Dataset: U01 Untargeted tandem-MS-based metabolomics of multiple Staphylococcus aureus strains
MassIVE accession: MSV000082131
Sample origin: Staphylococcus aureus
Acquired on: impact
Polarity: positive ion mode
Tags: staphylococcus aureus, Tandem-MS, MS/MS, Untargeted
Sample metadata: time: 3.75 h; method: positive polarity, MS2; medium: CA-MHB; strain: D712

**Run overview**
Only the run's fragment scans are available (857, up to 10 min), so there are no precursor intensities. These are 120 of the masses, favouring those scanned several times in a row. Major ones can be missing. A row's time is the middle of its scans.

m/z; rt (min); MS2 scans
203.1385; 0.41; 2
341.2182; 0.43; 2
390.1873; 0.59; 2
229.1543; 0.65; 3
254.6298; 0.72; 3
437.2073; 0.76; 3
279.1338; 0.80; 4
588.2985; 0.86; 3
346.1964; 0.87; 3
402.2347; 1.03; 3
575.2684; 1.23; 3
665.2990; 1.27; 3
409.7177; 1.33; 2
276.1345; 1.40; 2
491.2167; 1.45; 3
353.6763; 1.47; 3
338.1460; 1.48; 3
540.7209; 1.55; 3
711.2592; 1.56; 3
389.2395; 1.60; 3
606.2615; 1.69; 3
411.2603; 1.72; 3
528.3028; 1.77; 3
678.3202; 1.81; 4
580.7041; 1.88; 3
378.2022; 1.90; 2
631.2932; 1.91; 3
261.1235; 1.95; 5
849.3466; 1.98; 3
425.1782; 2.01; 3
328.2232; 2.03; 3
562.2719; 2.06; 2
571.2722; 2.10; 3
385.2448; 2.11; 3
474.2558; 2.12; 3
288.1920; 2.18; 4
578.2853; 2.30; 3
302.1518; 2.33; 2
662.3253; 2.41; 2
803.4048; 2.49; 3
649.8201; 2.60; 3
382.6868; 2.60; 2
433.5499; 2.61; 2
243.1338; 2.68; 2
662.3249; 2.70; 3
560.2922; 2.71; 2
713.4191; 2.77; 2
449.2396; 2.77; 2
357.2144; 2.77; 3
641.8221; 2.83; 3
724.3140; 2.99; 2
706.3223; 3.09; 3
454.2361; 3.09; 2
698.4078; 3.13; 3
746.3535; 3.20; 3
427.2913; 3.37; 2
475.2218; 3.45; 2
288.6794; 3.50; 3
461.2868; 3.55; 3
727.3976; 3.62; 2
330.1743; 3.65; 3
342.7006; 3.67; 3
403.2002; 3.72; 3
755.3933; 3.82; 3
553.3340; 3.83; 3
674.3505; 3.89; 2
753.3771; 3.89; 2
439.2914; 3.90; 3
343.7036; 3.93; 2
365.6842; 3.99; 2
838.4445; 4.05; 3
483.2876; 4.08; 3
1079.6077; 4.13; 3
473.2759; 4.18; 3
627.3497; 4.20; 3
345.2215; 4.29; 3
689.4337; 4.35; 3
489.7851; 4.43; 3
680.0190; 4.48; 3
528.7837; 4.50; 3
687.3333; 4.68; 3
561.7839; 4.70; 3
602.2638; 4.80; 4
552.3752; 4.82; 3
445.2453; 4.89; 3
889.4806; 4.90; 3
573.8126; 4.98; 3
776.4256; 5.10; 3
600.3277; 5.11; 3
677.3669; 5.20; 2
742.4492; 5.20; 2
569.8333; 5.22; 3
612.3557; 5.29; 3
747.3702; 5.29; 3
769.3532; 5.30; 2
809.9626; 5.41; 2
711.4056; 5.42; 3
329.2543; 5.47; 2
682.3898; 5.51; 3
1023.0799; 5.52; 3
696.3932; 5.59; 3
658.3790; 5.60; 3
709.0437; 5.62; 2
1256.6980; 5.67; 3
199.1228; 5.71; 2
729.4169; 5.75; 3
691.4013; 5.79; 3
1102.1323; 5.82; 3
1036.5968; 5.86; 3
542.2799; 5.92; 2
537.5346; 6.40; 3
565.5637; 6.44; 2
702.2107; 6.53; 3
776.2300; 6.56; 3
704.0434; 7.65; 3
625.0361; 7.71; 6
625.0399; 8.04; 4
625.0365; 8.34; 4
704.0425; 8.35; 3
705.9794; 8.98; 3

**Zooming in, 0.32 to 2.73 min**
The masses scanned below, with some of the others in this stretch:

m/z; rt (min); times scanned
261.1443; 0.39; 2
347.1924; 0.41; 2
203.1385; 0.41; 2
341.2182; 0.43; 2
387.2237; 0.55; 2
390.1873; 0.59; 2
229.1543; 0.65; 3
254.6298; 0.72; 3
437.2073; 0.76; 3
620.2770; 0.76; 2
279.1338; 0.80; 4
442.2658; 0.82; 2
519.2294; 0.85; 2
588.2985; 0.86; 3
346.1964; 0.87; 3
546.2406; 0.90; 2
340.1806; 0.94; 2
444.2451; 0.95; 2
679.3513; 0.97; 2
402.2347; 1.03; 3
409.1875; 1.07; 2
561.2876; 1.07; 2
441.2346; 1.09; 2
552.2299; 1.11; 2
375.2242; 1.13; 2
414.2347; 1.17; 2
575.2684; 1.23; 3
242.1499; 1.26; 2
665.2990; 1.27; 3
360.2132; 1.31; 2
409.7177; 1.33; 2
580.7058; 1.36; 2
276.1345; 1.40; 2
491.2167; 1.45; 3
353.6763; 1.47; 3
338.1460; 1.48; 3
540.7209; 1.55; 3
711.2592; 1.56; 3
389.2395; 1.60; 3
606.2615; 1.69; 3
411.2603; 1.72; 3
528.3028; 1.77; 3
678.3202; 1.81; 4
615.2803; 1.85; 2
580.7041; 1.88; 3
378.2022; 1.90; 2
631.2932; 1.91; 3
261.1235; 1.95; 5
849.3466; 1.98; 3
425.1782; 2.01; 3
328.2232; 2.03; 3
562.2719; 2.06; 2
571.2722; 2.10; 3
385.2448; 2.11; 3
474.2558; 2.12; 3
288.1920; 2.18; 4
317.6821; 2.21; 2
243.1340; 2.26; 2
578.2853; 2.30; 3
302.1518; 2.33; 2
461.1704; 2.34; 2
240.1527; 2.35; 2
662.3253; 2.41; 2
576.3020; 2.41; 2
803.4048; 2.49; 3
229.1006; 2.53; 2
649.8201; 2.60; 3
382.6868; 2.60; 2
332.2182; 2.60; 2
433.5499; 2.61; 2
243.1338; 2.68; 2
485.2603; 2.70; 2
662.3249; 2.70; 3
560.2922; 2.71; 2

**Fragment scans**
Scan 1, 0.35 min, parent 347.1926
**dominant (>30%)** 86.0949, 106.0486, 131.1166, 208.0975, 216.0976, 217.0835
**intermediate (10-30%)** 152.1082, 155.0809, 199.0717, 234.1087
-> Ion C14H27N4O6+, likely [M+H]+ of C14H26N4O6; structure open. Class: Polypeptides.
Peak formulas, by exact mass: 216.0976 C8H14N3O4+ | 208.0975 C11H14NO3+ | 199.0717 C8H11N2O4+ | 155.0809 C7H11N2O2+ | 131.1166 C6H15N2O+ | 106.0486 C3H8NO3+ | 86.0949 C5H12N+
Ranked candidates for C14H26N4O6 [M+H]+: Ile-Gln-Ser, CCC(C)C(N)C(=O)NC(CCC(N)=O)C(=O)NC(CO)C(=O)O, p=0.09 | Leu-Gln-Ser, CC(C)CC(N)C(=O)NC(CCC(N)=O)C(=O)NC(CO)C(=O)O, p=0.06 | something else, p=0.85

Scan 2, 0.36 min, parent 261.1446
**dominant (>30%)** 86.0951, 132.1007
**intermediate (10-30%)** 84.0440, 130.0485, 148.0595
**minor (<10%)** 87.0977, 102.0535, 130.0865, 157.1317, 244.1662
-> Ion C11H21N2O5+, likely [M+H]+ of C11H20N2O5; structure open. Class: Carboxylic acids and derivatives.
Peak formulas, by exact mass: 148.0595 C5H10NO4+ | 132.1007 C6H14NO2+ | 130.0485 C5H8NO3+ | 102.0535 C4H8NO2+ | 86.0951 C5H12N+ | 84.0440 C4H6NO+
Ranked candidates for C11H20N2O5 [M+H]+: gamma-Glutamylleucine, CC(C)CC(NC(=O)CCC(N)C(=O)O)C(=O)O, p=0.22 | gamma-Glu-Ile, CCC(C)C(NC(=O)CCC(N)C(=O)O)C(=O)O, p=0.09 | 2-[[(4S)-4-amino-4-carboxybutanoyl]amino]hexanoic acid, CCCCC(NC(=O)CCC(N)C(=O)O)C(=O)O, p=0.05 | Glu-Leu, CC(C)CC(NC(=O)C(N)CCC(=O)O)C(=O)O, p=0.04 | something else, p=0.60

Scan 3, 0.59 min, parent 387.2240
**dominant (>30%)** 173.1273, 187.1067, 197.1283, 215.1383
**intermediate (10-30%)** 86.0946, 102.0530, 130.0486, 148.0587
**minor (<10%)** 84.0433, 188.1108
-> Ion C17H31N4O6+, likely [M+H]+ of C17H30N4O6; structure open.
Peak formulas, by exact mass: 215.1383 C10H19N2O3+ | 197.1283 C10H17N2O2+ | 187.1067 C8H15N2O3+ | 173.1273 C8H17N2O2+ | 148.0587 C5H10NO4+ | 130.0486 C5H8NO3+ | 84.0433 C4H6NO+
Ranked candidates for C17H30N4O6 [M+H]+: CCC(C)C(NC(=O)C(N)CO)C(=O)N1CCCC1C(=O)NC(C)C(=O)O (in silico), p=0.08 | CC(C)CC(NC(=O)C(N)CO)C(=O)N1CCCC1C(=O)NC(C)C(=O)O (in silico), p=0.07 | CC(NC(=O)C1CCCN1C(=O)C(NC(=O)C(N)C(C)O)C(C)C)C(=O)O (in silico), p=0.03 | something else, p=0.82

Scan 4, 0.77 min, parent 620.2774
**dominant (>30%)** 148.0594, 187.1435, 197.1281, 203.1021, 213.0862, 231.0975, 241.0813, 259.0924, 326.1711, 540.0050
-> Ion C25H42N5O13+, likely [M+H]+ of C25H41N5O13; structure open. Class: Polypeptides.
Peak formulas, by exact mass: 259.0924 C10H15N2O6+ | 241.0813 C10H13N2O5+ | 231.0975 C9H15N2O5+ | 213.0862 C9H13N2O4+ | 203.1021 C8H15N2O4+ | 197.1281 C10H17N2O2+ | 187.1435 C9H19N2O2+ | 148.0594 C5H10NO4+

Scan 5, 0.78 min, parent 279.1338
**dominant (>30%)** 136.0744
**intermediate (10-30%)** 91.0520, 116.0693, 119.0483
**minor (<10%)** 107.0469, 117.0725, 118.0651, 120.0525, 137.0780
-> Tentative: tyrosyl-proline (C14H18N2O4, [M+H]+), NC(Cc1ccc(O)cc1)C(=O)N1CCCC1C(=O)O, or a close isomer. Compound class: Organic acids and derivatives > Carboxylic acids and derivatives.
Peak formulas, by exact mass: 136.0744 C8H10NO+ | 119.0483 C8H7O+ | 118.0651 C8H8N+ | 116.0693 C5H10NO2+

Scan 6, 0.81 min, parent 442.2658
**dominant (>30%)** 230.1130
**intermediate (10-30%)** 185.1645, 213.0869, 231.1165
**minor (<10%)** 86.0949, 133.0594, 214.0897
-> Ion C20H36N5O6+, likely [M+H]+ of C20H35N5O6; structure open.
Peak formulas, by exact mass: 230.1130 C9H16N3O4+ | 213.0869 C9H13N2O4+ | 185.1645 C10H21N2O+ | 133.0594 C4H9N2O3+
Ranked candidates for C20H35N5O6 [M+H]+: CCC(C)C(N)C(=O)NC(C(=O)N1CCCC1C(=O)NC(CC(N)=O)C(=O)O)C(C)C (in silico), p=0.10 | CC(C)CC(N)C(=O)NC(C(=O)N1CCCC1C(=O)NC(CC(N)=O)C(=O)O)C(C)C (in silico), p=0.07 | something else, p=0.83

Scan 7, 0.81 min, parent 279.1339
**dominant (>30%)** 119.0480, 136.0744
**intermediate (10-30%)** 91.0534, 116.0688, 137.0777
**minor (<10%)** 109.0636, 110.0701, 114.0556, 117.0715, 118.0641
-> C14H18N2O4, [M+H]+: tyrosyl-proline or an isomer (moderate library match). NC(Cc1ccc(O)cc1)C(=O)N1CCCC1C(=O)O.
Peak formulas, by exact mass: 136.0744 C8H10NO+ | 119.0480 C8H7O+ | 118.0641 C8H8N+ | 116.0688 C5H10NO2+ | 114.0556 C5H8NO2+ | 91.0534 C7H7+

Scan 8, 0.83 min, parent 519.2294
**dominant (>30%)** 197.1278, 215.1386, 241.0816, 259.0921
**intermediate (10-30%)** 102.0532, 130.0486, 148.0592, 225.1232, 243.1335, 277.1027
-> Ion C21H35N4O11+, likely [M+H]+ of C21H34N4O11; structure open. Class: Polypeptides.
Peak formulas, by exact mass: 277.1027 C10H17N2O7+ | 259.0921 C10H15N2O6+ | 243.1335 C11H19N2O4+ | 241.0816 C10H13N2O5+ | 225.1232 C11H17N2O3+ | 215.1386 C10H19N2O3+ | 197.1278 C10H17N2O2+ | 148.0592 C5H10NO4+ | 130.0486 C5H8NO3+
Ranked candidates for C21H34N4O11 [M+H]+: CC(C)CC(NC(=O)C(N)CCC(=O)O)C(=O)NC(CCC(=O)O)C(=O)NC(CCC(=O)O)C(=O)O (in silico), p=0.15 | something else, p=0.85

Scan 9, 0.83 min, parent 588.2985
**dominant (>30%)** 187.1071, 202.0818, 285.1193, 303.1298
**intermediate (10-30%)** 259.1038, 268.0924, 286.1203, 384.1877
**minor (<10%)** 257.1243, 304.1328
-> Ion C24H42N7O10+, likely [M+H]+ of C24H41N7O10; structure open. Class: Carboxylic acids and derivatives.
Peak formulas, by exact mass: 257.1243 C10H17N4O4+ | 187.1071 C8H15N2O3+

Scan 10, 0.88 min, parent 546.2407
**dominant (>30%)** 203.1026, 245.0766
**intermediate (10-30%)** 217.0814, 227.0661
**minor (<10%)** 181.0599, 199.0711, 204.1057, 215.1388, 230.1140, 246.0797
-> The ion is C22H36N5O11+.
Peak formulas, by exact mass: 245.0766 C9H13N2O6+ | 227.0661 C9H11N2O5+ | 217.0814 C8H13N2O5+ | 215.1388 C10H19N2O3+ | 203.1026 C8H15N2O4+ | 199.0711 C8H11N2O4+

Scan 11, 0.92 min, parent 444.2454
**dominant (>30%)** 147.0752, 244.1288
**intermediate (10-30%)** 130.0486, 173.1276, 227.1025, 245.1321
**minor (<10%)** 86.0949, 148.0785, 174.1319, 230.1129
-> Ion C19H34N5O7+, likely [M+H]+ of C19H33N5O7; structure open.
Peak formulas, by exact mass: 244.1288 C10H18N3O4+ | 227.1025 C10H15N2O4+ | 173.1276 C8H17N2O2+ | 147.0752 C5H11N2O3+ | 130.0486 C5H8NO3+
Ranked candidates for C19H33N5O7 [M+H]+: CCC(C)C(NC(=O)C(N)CO)C(=O)N1CCCC1C(=O)NC(CCC(N)=O)C(=O)O (in silico), p=0.13 | CC(C)CC(NC(=O)C(N)CO)C(=O)N1CCCC1C(=O)NC(CCC(N)=O)C(=O)O (in silico), p=0.06 | something else, p=0.81

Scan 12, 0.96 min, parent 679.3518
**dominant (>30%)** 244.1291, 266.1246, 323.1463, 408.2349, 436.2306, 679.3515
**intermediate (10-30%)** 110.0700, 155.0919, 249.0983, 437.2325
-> Ion C29H47N10O9+, likely [M+H]+ of C29H46N10O9; structure open.
Peak formulas, by exact mass: 679.3515 C29H47N10O9+ precursor | 266.1246 C11H16N5O3+ | 155.0919 C6H11N4O+ | 110.0700 C5H8N3+
Ranked candidates for C29H46N10O9 [M+H]+: CC(C)CC(NC(=O)CNC(=O)C(CCC(N)=O)NC(=O)C(N)Cc1cnc[nH]1)C(=O)N1CCCC1C(=O)NC(CCC(N)=O)C(=O)O, p=0.46 | CCC(C)C(NC(=O)CNC(=O)C(CCC(N)=O)NC(=O)C(N)Cc1cnc[nH]1)C(=O)N1CCCC1C(=O)NC(CCC(N)=O)C(=O)O (in silico), p=0.05 | something else, p=0.49

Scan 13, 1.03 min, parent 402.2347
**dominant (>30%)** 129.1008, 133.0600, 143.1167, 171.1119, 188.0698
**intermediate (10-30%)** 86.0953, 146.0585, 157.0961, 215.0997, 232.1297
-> Ion C17H32N5O6+, likely [M+H]+ of C17H31N5O6; structure open. Class: Polypeptides.
Peak formulas, by exact mass: 188.0698 C11H10NO2+ | 171.1119 C8H15N2O2+ | 157.0961 C7H13N2O2+ | 146.0585 C9H8NO+ | 143.1167 C7H15N2O+ | 133.0600 C4H9N2O3+ | 129.1008 C6H13N2O+ | 86.0953 C5H12N+

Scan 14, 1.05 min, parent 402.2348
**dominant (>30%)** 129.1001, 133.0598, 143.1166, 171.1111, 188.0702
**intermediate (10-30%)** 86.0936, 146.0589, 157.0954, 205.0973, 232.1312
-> Ion C17H32N5O6+, likely [M+H]+ of C17H31N5O6; structure open.
Peak formulas, by exact mass: 232.1312 C14H18NO2+ | 205.0973 C11H13N2O2+ | 188.0702 C11H10NO2+ | 171.1111 C8H15N2O2+ | 157.0954 C7H13N2O2+ | 146.0589 C9H8NO+ | 143.1166 C7H15N2O+ | 133.0598 C4H9N2O3+

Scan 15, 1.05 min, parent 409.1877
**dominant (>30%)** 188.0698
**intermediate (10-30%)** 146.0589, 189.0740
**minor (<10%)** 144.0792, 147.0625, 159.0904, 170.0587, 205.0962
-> The ion is C22H25N4O4+. Class: Indoles and derivatives.
Peak formulas, by exact mass: 205.0962 C11H13N2O2+ | 188.0698 C11H10NO2+ | 159.0904 C10H11N2+ | 146.0589 C9H8NO+ | 144.0792 C10H10N+

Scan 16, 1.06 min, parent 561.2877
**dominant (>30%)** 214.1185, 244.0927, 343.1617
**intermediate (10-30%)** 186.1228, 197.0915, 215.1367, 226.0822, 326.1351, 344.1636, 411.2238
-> Ion C23H41N6O10+, likely [M+H]+ of C23H40N6O10; structure open.
Peak formulas, by exact mass: 343.1617 C14H23N4O6+ | 326.1351 C14H20N3O6+ | 244.0927 C9H14N3O5+ | 226.0822 C9H12N3O4+ | 214.1185 C9H16N3O3+ | 197.0915 C9H13N2O3+ | 186.1228 C8H16N3O2+
Ranked candidates for C23H40N6O10 [M+H]+: CCC(C)C(NC(=O)C(CCC(=O)O)NC(=O)C(CC(N)=O)NC(=O)C(N)C(C)C)C(=O)NC(CO)C(=O)O (in silico), p=0.15 | something else, p=0.85

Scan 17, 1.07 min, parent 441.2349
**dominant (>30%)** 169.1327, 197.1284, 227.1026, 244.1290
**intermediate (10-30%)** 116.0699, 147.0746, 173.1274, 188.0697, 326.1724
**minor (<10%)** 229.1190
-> Ion C20H33N4O7+, likely [M+H]+ of C20H32N4O7; structure open.
Peak formulas, by exact mass: 244.1290 C10H18N3O4+ | 229.1190 C10H17N2O4+ | 227.1026 C10H15N2O4+ | 197.1284 C10H17N2O2+ | 188.0697 C11H10NO2+ | 173.1274 C8H17N2O2+ | 169.1327 C9H17N2O+ | 147.0746 C5H11N2O3+ | 116.0699 C5H10NO2+
Ranked candidates for C20H32N4O7 [M+H]+: CC(C)C(NC(=O)C1CCCN1)C(=O)NC(CCC(=O)O)C(=O)N1CCCC1C(=O)O (in silico), p=0.14 | something else, p=0.86

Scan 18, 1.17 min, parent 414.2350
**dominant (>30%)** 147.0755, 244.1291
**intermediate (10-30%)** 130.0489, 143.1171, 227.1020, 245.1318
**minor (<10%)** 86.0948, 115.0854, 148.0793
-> Ion C18H32N5O6+, likely [M+H]+ of C18H31N5O6; structure open. Class: Polypeptides.
Peak formulas, by exact mass: 244.1291 C10H18N3O4+ | 227.1020 C10H15N2O4+ | 147.0755 C5H11N2O3+ | 143.1171 C7H15N2O+ | 130.0489 C5H8NO3+ | 86.0948 C5H12N+
Ranked candidates for C18H31N5O6 [M+H]+: CCC(C)C(NC(=O)CN)C(=O)N1CCCC1C(=O)NC(CCC(N)=O)C(=O)O (in silico), p=0.11 | CC(C)CC(NC(=O)CN)C(=O)N1CCCC1C(=O)NC(CCC(N)=O)C(=O)O (in silico), p=0.05 | something else, p=0.84

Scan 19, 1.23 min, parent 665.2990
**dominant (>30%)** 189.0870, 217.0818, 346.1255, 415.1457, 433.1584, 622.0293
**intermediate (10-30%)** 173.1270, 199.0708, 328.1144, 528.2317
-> Ion C26H45N6O14+, likely [M+H]+ of C26H44N6O14; structure open. Class: Polypeptides.
Peak formulas, by exact mass: 173.1270 C8H17N2O2+

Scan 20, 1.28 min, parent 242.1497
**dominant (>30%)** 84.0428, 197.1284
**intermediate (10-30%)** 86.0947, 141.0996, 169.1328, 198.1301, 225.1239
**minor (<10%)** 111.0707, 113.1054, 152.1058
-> Ion C11H20N3O3+, likely [M+H]+ of C11H19N3O3; structure open. Class: Carboxylic acids and derivatives.
Peak formulas, by exact mass: 225.1239 C11H17N2O3+ (NH3 lost) | 197.1284 C10H17N2O2+ (CH3NO lost) | 169.1328 C9H17N2O+ (C2H3NO2 lost) | 152.1058 C9H14NO+ (C2H6N2O2 lost) | 113.1054 C6H13N2+ | 86.0947 C5H12N+ | 84.0428 C4H6NO+
Ranked candidates for C11H19N3O3 [M+H]+: CC(C)CC1NC(=O)C(CCC(N)=O)NC1=O, p=0.51 | 3-(5-butan-2-yl-3,6-dioxopiperazin-2-yl)propanamide, CCC(C)C1NC(=O)C(CCC(N)=O)NC1=O (in silico), p=0.04 | something else, p=0.45

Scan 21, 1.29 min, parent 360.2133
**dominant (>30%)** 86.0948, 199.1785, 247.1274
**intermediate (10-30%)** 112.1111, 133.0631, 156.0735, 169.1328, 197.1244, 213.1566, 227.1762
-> The ion is C16H30N3O6+.
Peak formulas, by exact mass: 247.1274 C10H19N2O5+ | 227.1762 C12H23N2O2+ | 199.1785 C11H23N2O+ | 169.1328 C9H17N2O+ | 133.0631 C9H9O+ | 112.1111 C7H14N+ | 86.0948 C5H12N+
Ranked candidates for C16H29N3O6 [M+H]+: Leu-Leu-Asp, CC(C)CC(N)C(=O)NC(CC(C)C)C(=O)NC(CC(=O)O)C(=O)O, p=0.14 | Ile-Ile-Asp, CCC(C)C(N)C(=O)NC(C(=O)NC(CC(=O)O)C(=O)O)C(C)CC, p=0.12 | Ile-Leu-Asp, CCC(C)C(N)C(=O)NC(CC(C)C)C(=O)NC(CC(=O)O)C(=O)O, p=0.08 | Leu-Ile-Asp, CCC(C)C(NC(=O)C(N)CC(C)C)C(=O)NC(CC(=O)O)C(=O)O, p=0.07 | Leu-Glu-Val, CC(C)CC(N)C(=O)NC(CCC(=O)O)C(=O)NC(C(=O)O)C(C)C, p=0.06 | something else, p=0.53

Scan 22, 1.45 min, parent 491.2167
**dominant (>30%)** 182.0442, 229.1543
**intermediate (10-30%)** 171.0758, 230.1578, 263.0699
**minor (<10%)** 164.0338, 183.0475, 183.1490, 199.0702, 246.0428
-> Ion C20H35N4O8S+, likely [M+H]+ of C20H34N4O8S; structure open. Class: Polypeptides.
Peak formulas, by exact mass: 246.0428 C9H12NO5S+ | 229.1543 C11H21N2O3+ | 199.0702 C8H11N2O4+ | 183.1490 C10H19N2O+ | 182.0442 C8H8NO4+ | 171.0758 C7H11N2O3+ | 164.0338 C8H6NO3+

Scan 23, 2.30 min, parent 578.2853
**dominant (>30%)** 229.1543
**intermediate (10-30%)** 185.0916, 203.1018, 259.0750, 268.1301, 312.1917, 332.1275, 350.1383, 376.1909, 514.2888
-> Ion C24H44N5O9S+, likely [M+H]+ of C24H43N5O9S; structure open.
Peak formulas, by exact mass: 350.1383 C13H24N3O6S+ | 332.1275 C13H22N3O5S+ | 229.1543 C11H21N2O3+ | 203.1018 C8H15N2O4+ | 185.0916 C8H13N2O3+

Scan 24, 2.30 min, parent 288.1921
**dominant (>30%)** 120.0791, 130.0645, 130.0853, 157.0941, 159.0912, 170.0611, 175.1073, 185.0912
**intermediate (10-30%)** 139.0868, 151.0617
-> Ion C13H26N3O4+, likely [M+H]+ of C13H25N3O4; structure open. A better scan would help confirm this.
Peak formulas, by exact mass: 185.0912 C8H13N2O3+ | 175.1073 C7H15N2O3+ | 159.0912 C10H11N2+ | 139.0868 C7H11N2O+ | 130.0853 C6H12NO2+ | 130.0645 C9H8N+ | 120.0791 C8H10N+
Ranked candidates for C13H25N3O4 [M+H]+: Leu-Gly-Val, CC(C)CC(N)C(=O)NCC(=O)NC(C(=O)O)C(C)C, p=0.16 | Ile-Gly-Val, CCC(C)C(N)C(=O)NCC(=O)NC(C(=O)O)C(C)C, p=0.06 | Gly-Ile-Val, CCC(C)C(NC(=O)CN)C(=O)NC(C(=O)O)C(C)C, p=0.06 | Gly-Leu-Val, CC(C)CC(NC(=O)CN)C(=O)NC(C(=O)O)C(C)C, p=0.04 | something else, p=0.68

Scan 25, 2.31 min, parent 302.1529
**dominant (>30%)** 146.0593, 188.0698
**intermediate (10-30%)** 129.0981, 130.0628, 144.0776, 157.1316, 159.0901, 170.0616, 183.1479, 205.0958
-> Tentative formulas, best first: C13H24N3O3S+, score 0.11. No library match.

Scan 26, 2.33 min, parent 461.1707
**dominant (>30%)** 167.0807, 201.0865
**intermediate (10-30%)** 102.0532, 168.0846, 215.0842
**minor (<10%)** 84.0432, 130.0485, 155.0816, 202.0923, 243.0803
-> Best ion formula, uncertain: C18H29N4O8S+.
Peak formulas, by exact mass: 201.0865 C8H13N2O4+ | 167.0807 C8H11N2O2+ | 155.0816 C7H11N2O2+ | 130.0485 C5H8NO3+

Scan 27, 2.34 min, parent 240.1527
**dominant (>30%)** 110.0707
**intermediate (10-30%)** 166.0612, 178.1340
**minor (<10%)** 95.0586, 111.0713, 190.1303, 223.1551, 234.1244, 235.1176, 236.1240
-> Tentative formulas, best first: C12H22N3S+, score 0.10. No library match.

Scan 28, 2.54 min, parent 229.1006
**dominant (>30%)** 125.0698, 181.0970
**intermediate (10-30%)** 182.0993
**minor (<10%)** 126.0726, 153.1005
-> Tentatively cyclo(methionylpropyl), CSCCC1NC(=O)C2CCCN2C1=O or a related isomer (C10H16N2O2S, [M+H]+).
Peak formulas, by exact mass: 181.0970 C9H13N2O2+ (CH4S lost) | 153.1005 C8H13N2O+ (C2H4OS lost) | 125.0698 C6H9N2O+

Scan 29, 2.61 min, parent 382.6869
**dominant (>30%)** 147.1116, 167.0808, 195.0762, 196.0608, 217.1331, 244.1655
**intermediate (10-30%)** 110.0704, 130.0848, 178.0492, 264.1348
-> No formula scored well. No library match.

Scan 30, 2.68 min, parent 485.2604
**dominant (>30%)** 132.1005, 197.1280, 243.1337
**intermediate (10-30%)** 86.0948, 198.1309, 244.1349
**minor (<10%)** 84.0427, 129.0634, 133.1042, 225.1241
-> Best ion formula, uncertain: C22H37N4O8+. Class: Carboxylic acids and derivatives.
Peak formulas, by exact mass: 243.1337 C11H19N2O4+ | 197.1280 C10H17N2O2+ | 132.1005 C6H14NO2+ | 86.0948 C5H12N+

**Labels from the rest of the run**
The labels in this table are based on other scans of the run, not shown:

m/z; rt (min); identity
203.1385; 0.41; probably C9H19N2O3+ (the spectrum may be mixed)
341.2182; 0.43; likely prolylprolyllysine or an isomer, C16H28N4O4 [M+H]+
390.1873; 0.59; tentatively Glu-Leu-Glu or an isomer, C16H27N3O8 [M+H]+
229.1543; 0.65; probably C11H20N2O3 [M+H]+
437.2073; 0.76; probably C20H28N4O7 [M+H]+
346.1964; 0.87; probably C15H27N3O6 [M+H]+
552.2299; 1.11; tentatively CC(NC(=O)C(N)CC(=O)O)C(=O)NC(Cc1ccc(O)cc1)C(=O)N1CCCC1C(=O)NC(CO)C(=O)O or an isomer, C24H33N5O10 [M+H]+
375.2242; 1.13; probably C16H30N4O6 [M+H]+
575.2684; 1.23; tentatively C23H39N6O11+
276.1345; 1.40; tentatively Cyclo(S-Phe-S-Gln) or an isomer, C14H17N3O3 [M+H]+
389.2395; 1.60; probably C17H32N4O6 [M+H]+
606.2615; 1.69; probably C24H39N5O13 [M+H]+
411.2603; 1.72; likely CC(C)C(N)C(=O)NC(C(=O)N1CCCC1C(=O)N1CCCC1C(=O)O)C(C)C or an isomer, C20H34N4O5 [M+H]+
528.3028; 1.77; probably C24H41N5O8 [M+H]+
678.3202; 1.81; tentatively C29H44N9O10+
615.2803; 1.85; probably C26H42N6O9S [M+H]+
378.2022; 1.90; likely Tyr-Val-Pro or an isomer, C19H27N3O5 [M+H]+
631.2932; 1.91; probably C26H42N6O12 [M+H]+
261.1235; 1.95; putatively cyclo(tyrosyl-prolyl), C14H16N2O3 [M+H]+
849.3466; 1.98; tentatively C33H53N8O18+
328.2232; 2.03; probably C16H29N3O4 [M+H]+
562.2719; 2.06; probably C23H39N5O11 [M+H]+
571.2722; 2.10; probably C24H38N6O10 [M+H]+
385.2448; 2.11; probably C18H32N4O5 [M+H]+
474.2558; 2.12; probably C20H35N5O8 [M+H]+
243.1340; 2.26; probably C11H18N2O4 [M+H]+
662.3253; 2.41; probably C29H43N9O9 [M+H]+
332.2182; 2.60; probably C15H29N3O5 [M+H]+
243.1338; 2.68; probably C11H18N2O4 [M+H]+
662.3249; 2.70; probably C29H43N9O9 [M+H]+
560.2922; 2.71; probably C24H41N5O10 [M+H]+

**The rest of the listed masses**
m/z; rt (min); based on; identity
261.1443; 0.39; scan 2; probably C11H20N2O5 [M+H]+
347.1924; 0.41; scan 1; probably C14H26N4O6 [M+H]+
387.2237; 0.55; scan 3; probably C17H30N4O6 [M+H]+
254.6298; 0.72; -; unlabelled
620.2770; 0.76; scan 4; probably C25H41N5O13 [M+H]+
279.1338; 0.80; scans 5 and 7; tentatively tyrosyl-proline or an isomer, C14H18N2O4 [M+H]+
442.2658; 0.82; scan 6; probably C20H35N5O6 [M+H]+
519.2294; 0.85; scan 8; probably C21H34N4O11 [M+H]+
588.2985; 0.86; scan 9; probably C24H41N7O10 [M+H]+
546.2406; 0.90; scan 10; C22H36N5O11+
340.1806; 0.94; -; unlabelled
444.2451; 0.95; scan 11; probably C19H33N5O7 [M+H]+
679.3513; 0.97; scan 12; probably C29H46N10O9 [M+H]+
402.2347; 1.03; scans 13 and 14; probably C17H31N5O6 [M+H]+
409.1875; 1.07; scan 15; C22H25N4O4+
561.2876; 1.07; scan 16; probably C23H40N6O10 [M+H]+
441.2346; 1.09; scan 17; probably C20H32N4O7 [M+H]+
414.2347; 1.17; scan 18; probably C18H31N5O6 [M+H]+
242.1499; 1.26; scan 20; probably C11H19N3O3 [M+H]+
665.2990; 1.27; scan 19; probably C26H44N6O14 [M+H]+
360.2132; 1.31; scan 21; C16H30N3O6+
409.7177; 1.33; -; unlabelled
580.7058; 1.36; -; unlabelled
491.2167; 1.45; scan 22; probably C20H34N4O8S [M+H]+
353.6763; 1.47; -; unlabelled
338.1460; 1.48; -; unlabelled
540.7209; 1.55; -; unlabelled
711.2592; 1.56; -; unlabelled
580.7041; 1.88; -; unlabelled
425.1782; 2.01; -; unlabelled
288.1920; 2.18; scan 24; probably C13H25N3O4 [M+H]+
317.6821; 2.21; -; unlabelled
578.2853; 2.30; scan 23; probably C24H43N5O9S [M+H]+
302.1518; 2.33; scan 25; unlabelled
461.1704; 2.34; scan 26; tentatively C18H29N4O8S+
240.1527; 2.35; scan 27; unlabelled
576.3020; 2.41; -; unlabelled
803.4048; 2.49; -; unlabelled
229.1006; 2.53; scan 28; tentatively cyclo(methionylpropyl) or an isomer, C10H16N2O2S [M+H]+
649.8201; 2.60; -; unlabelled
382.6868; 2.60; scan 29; unlabelled
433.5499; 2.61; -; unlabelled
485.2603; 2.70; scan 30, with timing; probably [2M+H]+ of the molecule that gives 243.1338 (C11H18N2O4)

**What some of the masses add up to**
- At 2.68 min, 2 masses probably come from one molecule, C11H18N2O4: 243.1338 [M+H]+ and 485.2603 [2M+H]+.